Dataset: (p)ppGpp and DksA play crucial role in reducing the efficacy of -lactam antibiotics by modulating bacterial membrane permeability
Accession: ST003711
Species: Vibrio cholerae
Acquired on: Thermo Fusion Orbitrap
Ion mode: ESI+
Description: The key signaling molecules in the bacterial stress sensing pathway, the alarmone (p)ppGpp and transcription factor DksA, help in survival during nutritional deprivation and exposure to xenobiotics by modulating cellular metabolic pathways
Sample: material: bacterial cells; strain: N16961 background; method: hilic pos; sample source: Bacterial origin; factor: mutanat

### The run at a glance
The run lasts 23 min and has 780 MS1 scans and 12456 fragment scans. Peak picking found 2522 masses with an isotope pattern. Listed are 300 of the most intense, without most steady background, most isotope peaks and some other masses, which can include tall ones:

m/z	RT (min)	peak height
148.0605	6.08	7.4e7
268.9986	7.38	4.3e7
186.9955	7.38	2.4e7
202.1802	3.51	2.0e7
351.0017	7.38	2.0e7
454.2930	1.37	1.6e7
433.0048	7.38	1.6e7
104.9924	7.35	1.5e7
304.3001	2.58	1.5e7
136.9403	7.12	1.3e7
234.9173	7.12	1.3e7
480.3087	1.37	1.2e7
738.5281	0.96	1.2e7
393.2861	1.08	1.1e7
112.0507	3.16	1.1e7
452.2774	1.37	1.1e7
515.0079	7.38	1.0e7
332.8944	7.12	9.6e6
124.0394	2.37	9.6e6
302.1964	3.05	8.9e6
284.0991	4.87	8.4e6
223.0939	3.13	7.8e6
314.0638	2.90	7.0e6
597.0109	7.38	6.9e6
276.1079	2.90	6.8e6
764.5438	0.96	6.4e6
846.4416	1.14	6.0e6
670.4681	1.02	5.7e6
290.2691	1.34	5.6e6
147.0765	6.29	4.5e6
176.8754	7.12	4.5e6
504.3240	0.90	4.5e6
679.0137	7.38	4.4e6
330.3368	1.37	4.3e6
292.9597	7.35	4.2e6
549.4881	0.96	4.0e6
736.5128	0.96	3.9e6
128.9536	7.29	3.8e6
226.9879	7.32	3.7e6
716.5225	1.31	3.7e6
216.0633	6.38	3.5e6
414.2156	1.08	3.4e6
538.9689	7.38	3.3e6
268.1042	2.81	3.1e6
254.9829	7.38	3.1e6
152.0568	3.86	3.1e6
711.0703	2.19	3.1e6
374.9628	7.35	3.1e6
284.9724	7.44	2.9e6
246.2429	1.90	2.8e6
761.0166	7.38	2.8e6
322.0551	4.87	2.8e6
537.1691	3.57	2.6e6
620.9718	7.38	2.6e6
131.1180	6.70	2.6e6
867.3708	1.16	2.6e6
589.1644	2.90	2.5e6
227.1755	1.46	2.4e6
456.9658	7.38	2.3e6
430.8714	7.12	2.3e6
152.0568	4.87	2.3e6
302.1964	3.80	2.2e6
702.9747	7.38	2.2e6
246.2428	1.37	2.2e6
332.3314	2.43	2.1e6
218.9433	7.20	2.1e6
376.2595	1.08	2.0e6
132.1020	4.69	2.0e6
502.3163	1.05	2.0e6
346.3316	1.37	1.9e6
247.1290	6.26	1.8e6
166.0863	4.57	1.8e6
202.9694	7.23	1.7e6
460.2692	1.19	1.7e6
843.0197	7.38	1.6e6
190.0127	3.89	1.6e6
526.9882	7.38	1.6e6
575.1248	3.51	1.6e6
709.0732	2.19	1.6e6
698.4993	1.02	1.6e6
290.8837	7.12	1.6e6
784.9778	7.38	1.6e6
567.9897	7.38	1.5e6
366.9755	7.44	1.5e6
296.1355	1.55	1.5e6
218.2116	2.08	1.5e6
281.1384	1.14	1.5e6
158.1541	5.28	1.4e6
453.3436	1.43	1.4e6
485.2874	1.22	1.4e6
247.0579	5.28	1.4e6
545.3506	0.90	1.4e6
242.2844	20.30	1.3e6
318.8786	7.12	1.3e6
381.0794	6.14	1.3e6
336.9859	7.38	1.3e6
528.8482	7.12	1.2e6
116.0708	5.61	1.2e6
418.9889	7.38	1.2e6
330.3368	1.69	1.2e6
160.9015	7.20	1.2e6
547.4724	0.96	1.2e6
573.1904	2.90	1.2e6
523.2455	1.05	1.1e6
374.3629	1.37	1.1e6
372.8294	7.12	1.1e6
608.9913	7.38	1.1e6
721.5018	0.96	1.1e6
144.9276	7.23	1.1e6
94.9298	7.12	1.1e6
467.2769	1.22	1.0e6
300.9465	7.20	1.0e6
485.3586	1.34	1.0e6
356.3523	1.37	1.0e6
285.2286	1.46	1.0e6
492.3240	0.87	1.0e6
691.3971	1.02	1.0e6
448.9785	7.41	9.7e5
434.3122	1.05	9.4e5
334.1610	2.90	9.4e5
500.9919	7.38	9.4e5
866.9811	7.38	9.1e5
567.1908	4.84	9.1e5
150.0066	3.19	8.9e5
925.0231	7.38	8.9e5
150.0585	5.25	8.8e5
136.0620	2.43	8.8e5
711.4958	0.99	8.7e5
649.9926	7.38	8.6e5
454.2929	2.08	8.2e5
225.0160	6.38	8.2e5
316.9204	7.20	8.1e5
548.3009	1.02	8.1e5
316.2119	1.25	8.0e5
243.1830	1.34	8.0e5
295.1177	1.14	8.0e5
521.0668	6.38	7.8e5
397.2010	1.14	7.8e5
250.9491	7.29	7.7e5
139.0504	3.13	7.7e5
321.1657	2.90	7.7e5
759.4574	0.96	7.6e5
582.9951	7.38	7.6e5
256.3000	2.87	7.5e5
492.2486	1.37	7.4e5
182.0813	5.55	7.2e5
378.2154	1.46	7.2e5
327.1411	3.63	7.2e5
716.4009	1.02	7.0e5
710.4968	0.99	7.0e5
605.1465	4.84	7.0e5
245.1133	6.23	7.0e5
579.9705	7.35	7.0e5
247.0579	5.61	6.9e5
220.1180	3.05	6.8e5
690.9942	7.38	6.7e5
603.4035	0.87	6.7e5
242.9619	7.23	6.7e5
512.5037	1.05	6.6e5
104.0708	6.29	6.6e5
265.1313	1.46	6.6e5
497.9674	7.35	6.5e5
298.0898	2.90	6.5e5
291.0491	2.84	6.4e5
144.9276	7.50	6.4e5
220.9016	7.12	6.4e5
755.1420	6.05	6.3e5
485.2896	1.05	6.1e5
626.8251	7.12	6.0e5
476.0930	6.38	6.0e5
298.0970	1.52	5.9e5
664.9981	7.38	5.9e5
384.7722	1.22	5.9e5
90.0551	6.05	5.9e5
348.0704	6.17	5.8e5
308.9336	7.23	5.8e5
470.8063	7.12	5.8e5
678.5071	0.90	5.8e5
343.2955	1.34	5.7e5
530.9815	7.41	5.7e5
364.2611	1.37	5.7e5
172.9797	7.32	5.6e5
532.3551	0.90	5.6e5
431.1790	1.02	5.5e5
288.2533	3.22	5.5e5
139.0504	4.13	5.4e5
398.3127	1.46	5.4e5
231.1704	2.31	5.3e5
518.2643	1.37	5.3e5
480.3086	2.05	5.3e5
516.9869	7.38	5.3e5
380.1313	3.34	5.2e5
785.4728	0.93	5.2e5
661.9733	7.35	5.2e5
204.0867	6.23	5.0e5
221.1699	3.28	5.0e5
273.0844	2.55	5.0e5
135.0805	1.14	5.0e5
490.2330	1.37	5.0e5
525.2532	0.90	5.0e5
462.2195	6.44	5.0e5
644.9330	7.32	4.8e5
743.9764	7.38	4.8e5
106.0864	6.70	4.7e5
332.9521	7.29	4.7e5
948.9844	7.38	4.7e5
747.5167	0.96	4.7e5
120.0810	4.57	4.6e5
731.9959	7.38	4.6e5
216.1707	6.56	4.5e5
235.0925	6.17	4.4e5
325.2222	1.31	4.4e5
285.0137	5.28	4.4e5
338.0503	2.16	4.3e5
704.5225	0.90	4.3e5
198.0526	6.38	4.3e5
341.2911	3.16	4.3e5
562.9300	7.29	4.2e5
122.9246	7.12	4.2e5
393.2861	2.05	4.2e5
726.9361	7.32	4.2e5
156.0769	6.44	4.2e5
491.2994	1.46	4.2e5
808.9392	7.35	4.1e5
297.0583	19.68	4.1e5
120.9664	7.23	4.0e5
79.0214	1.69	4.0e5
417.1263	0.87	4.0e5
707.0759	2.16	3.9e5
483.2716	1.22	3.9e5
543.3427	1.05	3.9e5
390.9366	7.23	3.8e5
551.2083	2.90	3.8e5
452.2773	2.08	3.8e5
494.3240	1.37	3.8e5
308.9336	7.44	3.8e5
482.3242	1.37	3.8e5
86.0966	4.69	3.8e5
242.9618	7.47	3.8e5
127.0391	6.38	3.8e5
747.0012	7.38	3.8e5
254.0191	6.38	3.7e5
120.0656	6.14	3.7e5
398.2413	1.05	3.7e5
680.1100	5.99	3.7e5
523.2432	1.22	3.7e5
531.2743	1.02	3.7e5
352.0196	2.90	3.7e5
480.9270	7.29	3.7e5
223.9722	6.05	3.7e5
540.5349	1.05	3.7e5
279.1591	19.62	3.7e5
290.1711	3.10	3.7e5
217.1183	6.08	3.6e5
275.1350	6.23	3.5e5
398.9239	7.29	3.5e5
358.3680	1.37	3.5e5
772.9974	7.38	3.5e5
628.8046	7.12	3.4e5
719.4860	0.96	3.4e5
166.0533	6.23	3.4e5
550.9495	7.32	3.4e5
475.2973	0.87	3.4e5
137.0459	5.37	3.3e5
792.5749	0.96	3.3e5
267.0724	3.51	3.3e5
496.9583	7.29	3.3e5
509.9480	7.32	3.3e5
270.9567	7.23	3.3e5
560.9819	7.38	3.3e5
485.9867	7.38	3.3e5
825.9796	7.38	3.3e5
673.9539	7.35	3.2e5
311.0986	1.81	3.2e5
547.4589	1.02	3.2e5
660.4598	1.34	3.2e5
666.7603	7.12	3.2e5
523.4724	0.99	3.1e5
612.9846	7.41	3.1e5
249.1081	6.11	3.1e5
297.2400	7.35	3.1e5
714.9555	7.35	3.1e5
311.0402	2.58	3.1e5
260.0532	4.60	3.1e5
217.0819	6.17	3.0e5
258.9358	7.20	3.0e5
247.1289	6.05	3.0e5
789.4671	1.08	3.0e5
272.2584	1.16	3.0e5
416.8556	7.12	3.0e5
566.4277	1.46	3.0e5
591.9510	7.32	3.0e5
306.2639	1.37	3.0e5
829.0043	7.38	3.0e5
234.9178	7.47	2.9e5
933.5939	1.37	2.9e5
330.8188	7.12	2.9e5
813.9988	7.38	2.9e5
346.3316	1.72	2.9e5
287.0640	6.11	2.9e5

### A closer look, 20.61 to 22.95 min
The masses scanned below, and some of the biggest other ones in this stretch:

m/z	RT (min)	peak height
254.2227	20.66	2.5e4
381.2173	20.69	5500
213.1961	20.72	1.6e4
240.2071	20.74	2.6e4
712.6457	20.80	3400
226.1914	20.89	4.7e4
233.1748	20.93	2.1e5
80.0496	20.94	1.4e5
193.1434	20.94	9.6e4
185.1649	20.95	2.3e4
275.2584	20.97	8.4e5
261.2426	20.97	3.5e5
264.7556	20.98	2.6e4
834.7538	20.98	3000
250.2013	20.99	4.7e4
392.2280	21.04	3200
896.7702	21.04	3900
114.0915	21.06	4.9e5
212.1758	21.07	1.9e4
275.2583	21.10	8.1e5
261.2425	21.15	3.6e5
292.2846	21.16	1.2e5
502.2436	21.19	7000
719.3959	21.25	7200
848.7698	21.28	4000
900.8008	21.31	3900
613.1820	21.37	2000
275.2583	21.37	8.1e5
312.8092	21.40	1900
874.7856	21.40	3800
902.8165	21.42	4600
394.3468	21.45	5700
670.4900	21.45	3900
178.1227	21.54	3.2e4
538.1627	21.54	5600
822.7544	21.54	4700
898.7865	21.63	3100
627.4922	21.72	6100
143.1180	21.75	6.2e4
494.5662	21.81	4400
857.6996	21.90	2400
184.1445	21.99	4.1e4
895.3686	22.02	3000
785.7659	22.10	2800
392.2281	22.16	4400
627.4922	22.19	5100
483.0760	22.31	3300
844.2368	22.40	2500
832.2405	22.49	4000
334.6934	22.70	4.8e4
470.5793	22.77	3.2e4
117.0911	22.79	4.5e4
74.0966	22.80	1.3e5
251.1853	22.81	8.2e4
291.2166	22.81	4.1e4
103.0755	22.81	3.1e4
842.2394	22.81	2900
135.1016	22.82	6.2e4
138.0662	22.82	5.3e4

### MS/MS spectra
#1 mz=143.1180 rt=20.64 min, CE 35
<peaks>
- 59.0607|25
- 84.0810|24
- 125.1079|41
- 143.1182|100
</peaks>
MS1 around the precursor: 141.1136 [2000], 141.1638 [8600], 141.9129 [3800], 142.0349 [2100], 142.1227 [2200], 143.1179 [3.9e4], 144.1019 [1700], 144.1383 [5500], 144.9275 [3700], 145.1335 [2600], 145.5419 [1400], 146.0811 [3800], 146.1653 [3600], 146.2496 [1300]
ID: C7H15N2O+; most likely C7H14N2O as [M+H]+. No structure assigned.
Peak formulas, by exact mass:
59.0607: C2H7N2+ (C5H8O lost)
84.0810: C5H10N+ (C2H5NO lost)
125.1079: C7H13N2+ (H2O lost)
143.1182: precursor

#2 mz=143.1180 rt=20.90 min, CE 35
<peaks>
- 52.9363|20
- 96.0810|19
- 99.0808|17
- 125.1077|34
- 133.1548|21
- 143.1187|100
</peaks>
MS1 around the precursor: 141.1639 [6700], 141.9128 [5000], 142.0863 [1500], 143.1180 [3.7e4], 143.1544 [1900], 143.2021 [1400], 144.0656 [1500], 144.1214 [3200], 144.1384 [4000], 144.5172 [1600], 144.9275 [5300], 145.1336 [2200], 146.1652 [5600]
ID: Ion formula C7H15N2O+; adduct and structure open.
Peak formulas, by exact mass:
96.0810: C6H10N+ (CH5NO lost)
99.0808: C6H11O+ (CH4N2 lost)
125.1077: C7H13N2+ (H2O lost)
143.1187: precursor
Candidates for C7H14N2O [M+H]+, with the chance of each:
OC1CNC2CNCC2C1 (in silico): 0.10
OCC12CNCC1CNC2: 0.07
1-hydroxycyclohexane-1-carboximidamide, N=C(N)C1(O)CCCCC1: 0.05
OCC1NCC2CNCC21: 0.04
not listed: 0.74

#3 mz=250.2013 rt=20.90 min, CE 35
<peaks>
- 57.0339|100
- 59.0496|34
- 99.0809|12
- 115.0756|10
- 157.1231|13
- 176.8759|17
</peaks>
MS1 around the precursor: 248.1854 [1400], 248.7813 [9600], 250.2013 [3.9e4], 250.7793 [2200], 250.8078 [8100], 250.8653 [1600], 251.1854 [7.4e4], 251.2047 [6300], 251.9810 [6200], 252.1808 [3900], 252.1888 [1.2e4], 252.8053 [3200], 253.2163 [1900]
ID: Best ion formula, uncertain: C12H28NO4+.
Peak formulas, by exact mass:
57.0339: C3H5O+
59.0496: C3H7O+ (C9H21NO3 lost)
99.0809: C6H11O+
115.0756: C6H11O2+
157.1231: C9H17O2+

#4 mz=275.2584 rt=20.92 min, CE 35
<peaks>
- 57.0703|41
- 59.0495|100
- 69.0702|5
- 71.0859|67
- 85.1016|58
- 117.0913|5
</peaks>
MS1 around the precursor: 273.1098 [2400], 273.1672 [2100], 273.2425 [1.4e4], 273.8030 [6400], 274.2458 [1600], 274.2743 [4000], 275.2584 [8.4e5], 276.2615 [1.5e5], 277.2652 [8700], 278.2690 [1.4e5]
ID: C16H35O3+; most likely C16H34O3 as [M+H]+. No structure assigned.
Peak formulas, by exact mass:
57.0703: C4H9+
59.0495: C3H7O+
69.0702: C5H9+
71.0859: C5H11+
85.1016: C6H13+ (C10H22O3 lost)
117.0913: C6H13O2+ (C10H22O lost)
Candidates for C16H34O3 [M+H]+, with the chance of each:
1-(1-decoxypropan-2-yloxy)propan-2-ol, CCCCCCCCCCOCC(C)OCC(C)O: 0.11
CC(C)CCCC(C)CCOCC(C)OCC(C)O (in silico): 0.08
not listed: 0.81

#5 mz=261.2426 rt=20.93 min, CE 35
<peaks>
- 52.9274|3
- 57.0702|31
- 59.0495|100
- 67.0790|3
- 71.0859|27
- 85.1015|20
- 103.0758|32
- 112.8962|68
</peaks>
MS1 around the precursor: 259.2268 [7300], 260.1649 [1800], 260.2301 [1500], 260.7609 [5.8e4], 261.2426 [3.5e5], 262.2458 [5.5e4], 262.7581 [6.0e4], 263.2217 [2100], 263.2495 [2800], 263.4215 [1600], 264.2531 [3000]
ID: C15H33O3+; most likely C15H32O3 as [M+H]+. No structure assigned. Likely class: Organooxygen compounds.
Peak formulas, by exact mass:
57.0702: C4H9+
59.0495: C3H7O+
71.0859: C5H11+ (C10H22O3 lost)
85.1015: C6H13+ (C9H20O3 lost)
103.0758: C5H11O2+ (C10H22O lost)
Candidates for C15H32O3 [M+H]+, with the chance of each:
1-[2-(2-methoxyethoxy)ethoxy]decane, CCCCCCCCCCOCCOCCOC: 0.45
not listed: 0.55

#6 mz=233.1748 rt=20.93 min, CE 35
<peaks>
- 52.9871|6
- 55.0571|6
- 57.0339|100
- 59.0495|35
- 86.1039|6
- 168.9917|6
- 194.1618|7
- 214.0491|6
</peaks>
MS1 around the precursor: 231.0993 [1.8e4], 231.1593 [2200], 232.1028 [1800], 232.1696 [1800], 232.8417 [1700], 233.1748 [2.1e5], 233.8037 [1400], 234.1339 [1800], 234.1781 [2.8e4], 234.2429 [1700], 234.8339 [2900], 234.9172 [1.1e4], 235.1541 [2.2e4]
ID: Ion formula C12H25O4+; adduct and structure open.
Peak formulas, by exact mass:
57.0339: C3H5O+ (C9H20O3 lost)
59.0495: C3H7O+ (C9H18O3 lost)
Candidates for C12H24O4 [M+H]+, with the chance of each:
CC=COC(C)COCC(C)OCC(C)O (in silico): 0.07
CC=COCC(C)OCC(C)OCC(C)O: 0.06
not listed: 0.87

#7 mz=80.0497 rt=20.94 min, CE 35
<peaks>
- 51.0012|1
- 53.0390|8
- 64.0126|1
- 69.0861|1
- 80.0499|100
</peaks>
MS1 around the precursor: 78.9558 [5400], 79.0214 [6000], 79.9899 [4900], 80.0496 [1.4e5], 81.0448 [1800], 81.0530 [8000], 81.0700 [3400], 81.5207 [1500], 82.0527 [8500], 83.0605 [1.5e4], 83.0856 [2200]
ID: Ion formula C5H6N+; adduct and structure open.
Peak formulas, by exact mass:
53.0390: C4H5+ (HCN lost)
80.0499: precursor

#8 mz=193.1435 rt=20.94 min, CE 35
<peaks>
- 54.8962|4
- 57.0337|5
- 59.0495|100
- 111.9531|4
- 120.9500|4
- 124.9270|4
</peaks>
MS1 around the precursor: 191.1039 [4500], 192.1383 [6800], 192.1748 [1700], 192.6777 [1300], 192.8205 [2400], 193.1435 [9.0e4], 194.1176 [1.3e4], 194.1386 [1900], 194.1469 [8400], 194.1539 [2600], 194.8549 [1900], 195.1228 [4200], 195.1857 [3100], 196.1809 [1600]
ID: Ion formula C9H21O4+; adduct and structure open.
Peak formulas, by exact mass:
57.0337: C3H5O+
59.0495: C3H7O+ (C6H14O3 lost)
Candidates for C9H20O4 [M+H]+, with the chance of each:
2-[2-(2-hydroxypropoxy)propoxy]propan-1-ol, CC(O)COC(C)COC(C)CO: 0.26
3-[3-(3-hydroxypropoxy)propoxy]propan-1-ol, OCCCOCCCOCCCO: 0.11
CC(CO)OCCCOCCCO (in silico): 0.03
not listed: 0.60

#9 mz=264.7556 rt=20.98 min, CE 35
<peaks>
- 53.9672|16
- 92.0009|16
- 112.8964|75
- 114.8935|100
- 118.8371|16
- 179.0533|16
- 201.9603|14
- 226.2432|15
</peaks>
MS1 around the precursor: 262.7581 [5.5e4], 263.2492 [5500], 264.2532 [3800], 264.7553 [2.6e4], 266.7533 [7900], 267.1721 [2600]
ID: Likely inorganic or metal-containing ion.

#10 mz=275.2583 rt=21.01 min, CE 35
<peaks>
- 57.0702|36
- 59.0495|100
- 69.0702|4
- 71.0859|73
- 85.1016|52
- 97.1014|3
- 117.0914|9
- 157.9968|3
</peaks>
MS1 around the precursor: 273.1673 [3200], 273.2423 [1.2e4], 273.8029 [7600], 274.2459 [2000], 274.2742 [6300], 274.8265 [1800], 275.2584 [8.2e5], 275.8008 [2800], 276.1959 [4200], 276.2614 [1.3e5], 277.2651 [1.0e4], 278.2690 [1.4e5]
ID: C16H35O3+; most likely C16H34O3 as [M+H]+. No structure assigned.
Peak formulas, by exact mass:
57.0702: C4H9+
59.0495: C3H7O+
71.0859: C5H11+
85.1016: C6H13+ (C10H22O3 lost)
117.0914: C6H13O2+ (C10H22O lost)
Candidates for C16H34O3 [M+H]+, with the chance of each:
1-(1-decoxypropan-2-yloxy)propan-2-ol, CCCCCCCCCCOCC(C)OCC(C)O: 0.11
CC(C)CCCC(C)CCOCC(C)OCC(C)O (in silico): 0.08
not listed: 0.81

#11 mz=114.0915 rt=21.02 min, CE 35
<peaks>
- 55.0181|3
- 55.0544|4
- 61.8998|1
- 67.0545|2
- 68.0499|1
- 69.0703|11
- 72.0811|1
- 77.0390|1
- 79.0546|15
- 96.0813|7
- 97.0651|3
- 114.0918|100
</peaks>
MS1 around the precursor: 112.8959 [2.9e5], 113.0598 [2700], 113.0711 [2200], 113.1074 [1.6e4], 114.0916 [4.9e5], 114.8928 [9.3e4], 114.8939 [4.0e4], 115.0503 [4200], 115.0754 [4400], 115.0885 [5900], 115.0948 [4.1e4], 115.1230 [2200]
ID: Ion formula C6H12NO+; adduct and structure open.
Peak formulas, by exact mass:
55.0181: C3H3O+ (C3H9N lost)
55.0544: C4H7+ (C2H5NO lost)
67.0545: C5H7+ (CH5NO lost)
68.0499: C4H6N+ (C2H6O lost)
69.0703: C5H9+ (CH3NO lost)
72.0811: C4H10N+ (C2H2O lost)
79.0546: C6H7+ (H2O + NH3 lost)
96.0813: C6H10N+ (H2O lost)
97.0651: C6H9O+ (NH3 lost)
114.0918: precursor

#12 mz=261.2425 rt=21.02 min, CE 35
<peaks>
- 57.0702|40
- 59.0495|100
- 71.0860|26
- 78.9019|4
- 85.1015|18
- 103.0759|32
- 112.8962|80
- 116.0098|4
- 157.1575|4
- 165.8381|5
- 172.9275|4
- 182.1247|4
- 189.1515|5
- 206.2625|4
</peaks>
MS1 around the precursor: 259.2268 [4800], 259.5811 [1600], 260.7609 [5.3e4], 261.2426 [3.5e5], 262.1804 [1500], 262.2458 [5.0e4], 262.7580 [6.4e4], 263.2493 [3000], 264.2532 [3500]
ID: C15H33O3+; most likely C15H32O3 as [M+H]+. No structure assigned. Likely class: Organooxygen compounds.
Peak formulas, by exact mass:
57.0702: C4H9+
59.0495: C3H7O+
71.0860: C5H11+ (C10H22O3 lost)
85.1015: C6H13+ (C9H20O3 lost)
103.0759: C5H11O2+ (C10H22O lost)
Candidates for C15H32O3 [M+H]+, with the chance of each:
1-[2-(2-methoxyethoxy)ethoxy]decane, CCCCCCCCCCOCCOCCOC: 0.45
not listed: 0.55

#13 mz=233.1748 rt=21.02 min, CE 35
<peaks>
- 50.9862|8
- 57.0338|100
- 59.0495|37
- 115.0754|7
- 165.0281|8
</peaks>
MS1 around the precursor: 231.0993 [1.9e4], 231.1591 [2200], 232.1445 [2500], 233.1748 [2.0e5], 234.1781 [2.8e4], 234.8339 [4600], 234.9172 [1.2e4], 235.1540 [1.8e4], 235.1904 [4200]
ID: Ion formula C12H25O4+; adduct and structure open.
Peak formulas, by exact mass:
57.0338: C3H5O+ (C9H20O3 lost)
59.0495: C3H7O+ (C9H18O3 lost)
115.0754: C6H11O2+ (C6H14O2 lost)
Candidates for C12H24O4 [M+H]+, with the chance of each:
CCC(=O)OCCCOCCCOC(C)C (in silico): 0.10
1,5,9,13-tetraoxacyclohexadecane, C1COCCCOCCCOCCCOC1: 0.04
not listed: 0.86

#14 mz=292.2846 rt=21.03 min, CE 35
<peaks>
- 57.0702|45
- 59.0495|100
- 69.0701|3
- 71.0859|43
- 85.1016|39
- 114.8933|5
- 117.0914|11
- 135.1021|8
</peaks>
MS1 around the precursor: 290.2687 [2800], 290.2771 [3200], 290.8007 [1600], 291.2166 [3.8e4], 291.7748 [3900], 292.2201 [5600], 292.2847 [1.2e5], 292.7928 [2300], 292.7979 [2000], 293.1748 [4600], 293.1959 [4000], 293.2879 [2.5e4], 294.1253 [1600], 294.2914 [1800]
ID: C16H38NO3+; most likely C16H34O3 as [M+NH4]+. No structure assigned.
Peak formulas, by exact mass:
57.0702: C4H9+
59.0495: C3H7O+
71.0859: C5H11+
85.1016: C6H13+
117.0914: C6H13O2+
135.1021: C6H15O3+ (C10H23N lost)

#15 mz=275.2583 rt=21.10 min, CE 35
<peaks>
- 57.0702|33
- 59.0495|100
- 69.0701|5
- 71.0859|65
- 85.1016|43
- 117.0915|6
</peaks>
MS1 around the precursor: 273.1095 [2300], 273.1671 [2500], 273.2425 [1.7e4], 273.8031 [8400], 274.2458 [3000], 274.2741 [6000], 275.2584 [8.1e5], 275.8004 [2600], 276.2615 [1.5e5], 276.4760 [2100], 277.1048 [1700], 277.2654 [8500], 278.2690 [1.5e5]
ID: C16H35O3+; most likely C16H34O3 as [M+H]+. No structure assigned.
Peak formulas, by exact mass:
57.0702: C4H9+
59.0495: C3H7O+
69.0701: C5H9+
71.0859: C5H11+
85.1016: C6H13+ (C10H22O3 lost)
117.0915: C6H13O2+ (C10H22O lost)
Candidates for C16H34O3 [M+H]+, with the chance of each:
1-(1-decoxypropan-2-yloxy)propan-2-ol, CCCCCCCCCCOCC(C)OCC(C)O: 0.11
CC(C)CCCC(C)CCOCC(C)OCC(C)O (in silico): 0.08
not listed: 0.81

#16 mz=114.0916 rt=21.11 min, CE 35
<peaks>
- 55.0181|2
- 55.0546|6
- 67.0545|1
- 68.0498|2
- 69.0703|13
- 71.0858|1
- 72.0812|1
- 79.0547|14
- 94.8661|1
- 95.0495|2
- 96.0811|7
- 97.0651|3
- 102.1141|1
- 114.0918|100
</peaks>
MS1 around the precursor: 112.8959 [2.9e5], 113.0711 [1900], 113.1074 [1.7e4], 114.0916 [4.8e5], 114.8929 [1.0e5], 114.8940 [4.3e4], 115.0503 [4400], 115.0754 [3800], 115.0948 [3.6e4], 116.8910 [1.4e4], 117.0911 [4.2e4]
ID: Ion formula C6H12NO+; adduct and structure open.
Peak formulas, by exact mass:
55.0181: C3H3O+ (C3H9N lost)
55.0546: C4H7+ (C2H5NO lost)
67.0545: C5H7+ (CH5NO lost)
68.0498: C4H6N+ (C2H6O lost)
69.0703: C5H9+ (CH3NO lost)
71.0858: C5H11+ (HNCO lost)
72.0812: C4H10N+ (C2H2O lost)
79.0547: C6H7+ (H2O + NH3 lost)
96.0811: C6H10N+ (H2O lost)
97.0651: C6H9O+ (NH3 lost)
114.0918: precursor

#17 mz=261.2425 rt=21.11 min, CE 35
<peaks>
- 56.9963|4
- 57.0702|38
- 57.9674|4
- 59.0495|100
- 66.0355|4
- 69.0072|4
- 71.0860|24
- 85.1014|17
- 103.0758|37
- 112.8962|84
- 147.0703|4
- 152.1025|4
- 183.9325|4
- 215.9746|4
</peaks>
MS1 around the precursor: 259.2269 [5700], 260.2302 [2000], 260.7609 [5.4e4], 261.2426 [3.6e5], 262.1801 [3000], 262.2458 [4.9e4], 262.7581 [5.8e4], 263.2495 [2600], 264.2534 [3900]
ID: C15H33O3+; most likely C15H32O3 as [M+H]+. No structure assigned. Likely class: Organooxygen compounds.
Peak formulas, by exact mass:
57.0702: C4H9+
59.0495: C3H7O+
71.0860: C5H11+ (C10H22O3 lost)
85.1014: C6H13+ (C9H20O3 lost)
103.0758: C5H11O2+ (C10H22O lost)
Candidates for C15H32O3 [M+H]+, with the chance of each:
1-[2-(2-methoxyethoxy)ethoxy]decane, CCCCCCCCCCOCCOCCOC: 0.45
not listed: 0.55

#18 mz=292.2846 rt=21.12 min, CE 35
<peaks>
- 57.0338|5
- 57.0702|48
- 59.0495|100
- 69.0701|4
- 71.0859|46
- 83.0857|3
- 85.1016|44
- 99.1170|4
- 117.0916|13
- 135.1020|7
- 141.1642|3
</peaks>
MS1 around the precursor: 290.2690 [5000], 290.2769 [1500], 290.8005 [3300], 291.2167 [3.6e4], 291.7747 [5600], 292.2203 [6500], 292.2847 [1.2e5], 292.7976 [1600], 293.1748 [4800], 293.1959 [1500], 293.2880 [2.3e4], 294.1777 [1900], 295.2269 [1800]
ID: C16H38NO3+; most likely C16H34O3 as [M+NH4]+. No structure assigned.
Peak formulas, by exact mass:
57.0338: C3H5O+
57.0702: C4H9+
59.0495: C3H7O+
71.0859: C5H11+
85.1016: C6H13+
117.0916: C6H13O2+
135.1020: C6H15O3+ (C10H23N lost)

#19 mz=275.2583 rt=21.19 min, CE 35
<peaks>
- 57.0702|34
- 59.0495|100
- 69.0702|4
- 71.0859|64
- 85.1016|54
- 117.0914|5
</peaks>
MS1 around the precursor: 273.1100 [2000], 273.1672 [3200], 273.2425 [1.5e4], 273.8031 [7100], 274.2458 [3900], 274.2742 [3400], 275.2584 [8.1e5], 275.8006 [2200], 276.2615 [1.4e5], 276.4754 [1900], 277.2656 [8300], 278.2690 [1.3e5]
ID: C16H35O3+; most likely C16H34O3 as [M+H]+. No structure assigned.
Peak formulas, by exact mass:
57.0702: C4H9+
59.0495: C3H7O+
69.0702: C5H9+
71.0859: C5H11+
85.1016: C6H13+ (C10H22O3 lost)
117.0914: C6H13O2+ (C10H22O lost)
Candidates for C16H34O3 [M+H]+, with the chance of each:
1-(1-decoxypropan-2-yloxy)propan-2-ol, CCCCCCCCCCOCC(C)OCC(C)O: 0.11
CC(C)CCCC(C)CCOCC(C)OCC(C)O (in silico): 0.08
not listed: 0.81

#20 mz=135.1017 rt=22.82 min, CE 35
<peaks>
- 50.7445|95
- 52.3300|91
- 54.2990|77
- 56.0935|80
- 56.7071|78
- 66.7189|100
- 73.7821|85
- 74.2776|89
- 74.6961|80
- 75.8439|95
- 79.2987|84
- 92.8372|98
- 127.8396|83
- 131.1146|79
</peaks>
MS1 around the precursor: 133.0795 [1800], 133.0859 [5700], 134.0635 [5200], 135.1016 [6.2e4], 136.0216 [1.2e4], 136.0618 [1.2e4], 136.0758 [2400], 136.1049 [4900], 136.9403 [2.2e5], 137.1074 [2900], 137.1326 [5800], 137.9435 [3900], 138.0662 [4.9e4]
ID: Ion formula C6H15O3+; adduct and structure open. A better scan would help confirm this. Much of the strong signal is not assigned to this ion.

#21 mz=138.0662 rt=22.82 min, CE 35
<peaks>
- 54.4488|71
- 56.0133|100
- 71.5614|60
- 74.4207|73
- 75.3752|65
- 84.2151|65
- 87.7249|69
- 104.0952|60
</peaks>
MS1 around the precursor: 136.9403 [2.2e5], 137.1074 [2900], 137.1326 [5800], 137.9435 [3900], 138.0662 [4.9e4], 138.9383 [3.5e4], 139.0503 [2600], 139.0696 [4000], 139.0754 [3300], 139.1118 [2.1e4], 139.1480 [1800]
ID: Ion formula C6H8N3O+; adduct and structure open. A better scan would help confirm this. Much of the strong signal is not assigned to this ion.

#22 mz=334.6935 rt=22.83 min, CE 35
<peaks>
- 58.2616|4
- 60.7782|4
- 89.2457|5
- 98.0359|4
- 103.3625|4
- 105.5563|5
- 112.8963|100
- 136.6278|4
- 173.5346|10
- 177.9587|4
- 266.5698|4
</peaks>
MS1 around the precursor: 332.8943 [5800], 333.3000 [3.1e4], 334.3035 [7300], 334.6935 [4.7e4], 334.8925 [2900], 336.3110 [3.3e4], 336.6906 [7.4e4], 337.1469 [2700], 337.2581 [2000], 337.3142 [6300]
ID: Likely inorganic or metal-containing ion. A better scan would help confirm this.

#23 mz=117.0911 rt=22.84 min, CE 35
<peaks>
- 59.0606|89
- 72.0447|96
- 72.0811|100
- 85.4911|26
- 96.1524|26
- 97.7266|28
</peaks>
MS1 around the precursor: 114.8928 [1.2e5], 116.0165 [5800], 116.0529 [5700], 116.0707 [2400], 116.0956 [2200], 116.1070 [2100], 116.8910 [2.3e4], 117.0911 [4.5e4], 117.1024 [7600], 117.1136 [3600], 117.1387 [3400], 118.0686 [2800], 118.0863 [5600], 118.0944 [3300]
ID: Best ion formula, uncertain: C6H13O2+. Much of the strong signal is not assigned to this ion.

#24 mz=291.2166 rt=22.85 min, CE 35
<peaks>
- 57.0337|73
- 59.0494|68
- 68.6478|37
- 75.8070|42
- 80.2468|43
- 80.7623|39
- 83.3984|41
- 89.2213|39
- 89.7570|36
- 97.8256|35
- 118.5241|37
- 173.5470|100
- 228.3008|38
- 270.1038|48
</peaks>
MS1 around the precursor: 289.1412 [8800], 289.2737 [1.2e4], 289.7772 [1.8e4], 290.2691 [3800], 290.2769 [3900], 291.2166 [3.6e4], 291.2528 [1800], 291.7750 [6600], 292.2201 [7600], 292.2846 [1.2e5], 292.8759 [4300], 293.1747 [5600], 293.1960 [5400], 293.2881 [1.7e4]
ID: Best ion formula, uncertain: C15H31O5+. Much of the strong signal is not assigned to this ion.

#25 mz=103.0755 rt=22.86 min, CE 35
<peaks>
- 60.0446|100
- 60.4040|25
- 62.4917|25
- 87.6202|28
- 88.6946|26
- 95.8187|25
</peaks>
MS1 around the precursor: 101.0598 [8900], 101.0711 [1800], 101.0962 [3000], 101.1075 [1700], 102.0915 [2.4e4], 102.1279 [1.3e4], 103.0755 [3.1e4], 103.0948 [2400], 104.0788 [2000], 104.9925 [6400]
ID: Ion formula C5H11O2+; adduct and structure open. A better scan would help confirm this. Much of the strong signal is not assigned to this ion.

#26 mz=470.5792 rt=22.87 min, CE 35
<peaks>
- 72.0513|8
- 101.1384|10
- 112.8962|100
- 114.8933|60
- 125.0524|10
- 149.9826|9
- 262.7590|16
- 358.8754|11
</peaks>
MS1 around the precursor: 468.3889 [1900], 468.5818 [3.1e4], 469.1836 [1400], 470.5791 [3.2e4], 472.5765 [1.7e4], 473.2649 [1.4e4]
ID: Likely inorganic or metal-containing ion.

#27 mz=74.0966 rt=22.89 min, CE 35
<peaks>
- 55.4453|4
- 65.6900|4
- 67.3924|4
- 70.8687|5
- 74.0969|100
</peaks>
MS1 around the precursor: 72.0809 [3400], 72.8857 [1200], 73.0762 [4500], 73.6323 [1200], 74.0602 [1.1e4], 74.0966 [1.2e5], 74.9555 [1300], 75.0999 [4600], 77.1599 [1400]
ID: Best ion formula, uncertain: C4H12N+. A better scan would help confirm this.

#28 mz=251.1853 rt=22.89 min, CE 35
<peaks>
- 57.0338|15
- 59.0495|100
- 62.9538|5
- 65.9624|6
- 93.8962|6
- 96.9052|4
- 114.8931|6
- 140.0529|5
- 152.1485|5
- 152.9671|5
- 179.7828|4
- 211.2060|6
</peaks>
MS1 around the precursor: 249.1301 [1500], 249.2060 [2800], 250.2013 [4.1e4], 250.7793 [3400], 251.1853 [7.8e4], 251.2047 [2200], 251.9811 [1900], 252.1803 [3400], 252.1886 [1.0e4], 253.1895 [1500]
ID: Tentatively Tetrapropylene glycol, CC(O)COC(C)COC(C)COC(C)CO (C12H26O5, [M+H]+). Likely class: Organooxygen compounds.
Peak formulas, by exact mass:
57.0338: C3H5O+
59.0495: C3H7O+ (C9H20O4 lost)
Candidates for C12H26O5 [M+H]+, with the chance of each:
Tetrapropylene glycol, CC(O)COC(C)COC(C)COC(C)CO: 0.70
not listed: 0.30

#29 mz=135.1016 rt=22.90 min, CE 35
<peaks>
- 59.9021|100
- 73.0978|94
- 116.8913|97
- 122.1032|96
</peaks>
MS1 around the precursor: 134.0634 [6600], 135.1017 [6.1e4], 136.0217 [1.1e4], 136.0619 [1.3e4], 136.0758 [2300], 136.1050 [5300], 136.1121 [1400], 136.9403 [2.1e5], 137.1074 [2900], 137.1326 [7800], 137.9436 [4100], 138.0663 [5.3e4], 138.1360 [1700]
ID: C6H15O3+; most likely C6H14O3 as [M+H]+. No structure assigned. Much of the strong signal is not assigned to this ion.

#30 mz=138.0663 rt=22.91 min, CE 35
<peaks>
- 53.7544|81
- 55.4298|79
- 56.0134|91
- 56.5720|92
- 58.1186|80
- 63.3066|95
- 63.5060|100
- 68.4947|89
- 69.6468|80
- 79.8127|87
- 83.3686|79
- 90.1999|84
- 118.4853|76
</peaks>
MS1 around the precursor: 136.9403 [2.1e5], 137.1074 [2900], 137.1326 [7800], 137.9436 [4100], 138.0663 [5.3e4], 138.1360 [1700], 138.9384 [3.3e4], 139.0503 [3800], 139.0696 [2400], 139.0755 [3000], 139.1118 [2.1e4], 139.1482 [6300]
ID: Ion formula C6H8N3O+; adduct and structure open. A better scan would help confirm this. Much of the strong signal is not assigned to this ion.

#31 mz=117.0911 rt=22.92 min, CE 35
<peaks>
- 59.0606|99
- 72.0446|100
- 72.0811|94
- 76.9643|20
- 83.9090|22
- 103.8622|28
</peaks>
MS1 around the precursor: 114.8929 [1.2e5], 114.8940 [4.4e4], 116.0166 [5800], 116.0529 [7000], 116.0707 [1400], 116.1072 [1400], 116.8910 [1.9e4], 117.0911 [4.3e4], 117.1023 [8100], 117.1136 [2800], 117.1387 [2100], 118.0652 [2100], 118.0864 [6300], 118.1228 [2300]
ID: Best ion formula, uncertain: C6H13O2+. Much of the strong signal is not assigned to this ion.

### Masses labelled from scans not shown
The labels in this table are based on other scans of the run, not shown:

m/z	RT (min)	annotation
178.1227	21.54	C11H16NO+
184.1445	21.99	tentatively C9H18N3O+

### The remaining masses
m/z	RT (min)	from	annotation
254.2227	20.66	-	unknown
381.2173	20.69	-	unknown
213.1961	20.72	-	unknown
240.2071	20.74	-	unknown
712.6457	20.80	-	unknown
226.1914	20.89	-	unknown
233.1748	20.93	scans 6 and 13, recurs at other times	C12H25O4+ (perhaps background, or a peak's tail)
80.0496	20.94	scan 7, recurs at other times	C5H6N+ (perhaps background, or a peak's tail)
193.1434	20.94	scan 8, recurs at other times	C9H21O4+ (perhaps background, or a peak's tail)
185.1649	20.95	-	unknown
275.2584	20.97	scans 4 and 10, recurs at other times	probably C16H34O3 [M+H]+ (perhaps background, or a peak's tail)
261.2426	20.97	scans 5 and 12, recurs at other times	probably C15H32O3 [M+H]+ (perhaps background, or a peak's tail)
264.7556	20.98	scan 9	probably an inorganic or metal-containing ion
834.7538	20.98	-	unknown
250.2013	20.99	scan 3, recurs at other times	tentatively C12H28NO4+ (perhaps background, or a peak's tail)
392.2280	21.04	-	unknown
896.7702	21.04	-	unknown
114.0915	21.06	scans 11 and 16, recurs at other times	C6H12NO+ (perhaps background, or a peak's tail)
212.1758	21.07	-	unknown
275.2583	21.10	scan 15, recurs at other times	probably C16H34O3 [M+H]+ (perhaps background, or a peak's tail)
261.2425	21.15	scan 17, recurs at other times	probably C15H32O3 [M+H]+ (perhaps background, or a peak's tail)
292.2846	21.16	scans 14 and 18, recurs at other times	probably C16H34O3 [M+NH4]+ (perhaps background, or a peak's tail)
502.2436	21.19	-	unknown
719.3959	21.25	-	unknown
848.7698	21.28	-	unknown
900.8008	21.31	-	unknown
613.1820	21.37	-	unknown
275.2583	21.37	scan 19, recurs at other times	probably C16H34O3 [M+H]+ (perhaps background, or a peak's tail)
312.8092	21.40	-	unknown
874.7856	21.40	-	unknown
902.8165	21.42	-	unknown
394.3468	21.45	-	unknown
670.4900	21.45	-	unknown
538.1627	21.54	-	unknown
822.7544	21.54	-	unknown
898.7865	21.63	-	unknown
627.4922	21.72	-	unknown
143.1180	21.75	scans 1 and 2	probably C7H14N2O [M+H]+
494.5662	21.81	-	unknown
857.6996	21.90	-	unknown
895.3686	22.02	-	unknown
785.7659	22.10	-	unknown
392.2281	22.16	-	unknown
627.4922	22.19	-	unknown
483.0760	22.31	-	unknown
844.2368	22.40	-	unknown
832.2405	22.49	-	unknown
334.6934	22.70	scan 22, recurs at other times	probably an inorganic or metal-containing ion (perhaps background, or a peak's tail)
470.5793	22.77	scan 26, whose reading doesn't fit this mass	unknown
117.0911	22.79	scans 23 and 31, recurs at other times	tentatively C6H13O2+ (the spectrum may be mixed) (perhaps background, or a peak's tail)
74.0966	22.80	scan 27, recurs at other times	tentatively C4H12N+ (perhaps background, or a peak's tail)
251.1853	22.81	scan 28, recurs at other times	tentatively Tetrapropylene glycol, C12H26O5 [M+H]+, usually a lab contaminant (perhaps background, or a peak's tail)
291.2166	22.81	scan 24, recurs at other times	tentatively C15H31O5+ (the spectrum may be mixed) (perhaps background, or a peak's tail)
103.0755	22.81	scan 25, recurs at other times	probably C5H11O2+ (the spectrum may be mixed) (perhaps background, or a peak's tail)
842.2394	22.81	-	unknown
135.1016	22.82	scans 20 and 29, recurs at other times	probably C6H14O3 [M+H]+ (the spectrum may be mixed) (perhaps background, or a peak's tail)
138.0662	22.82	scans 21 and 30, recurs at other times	probably C6H8N3O+ (the spectrum may be mixed) (perhaps background, or a peak's tail)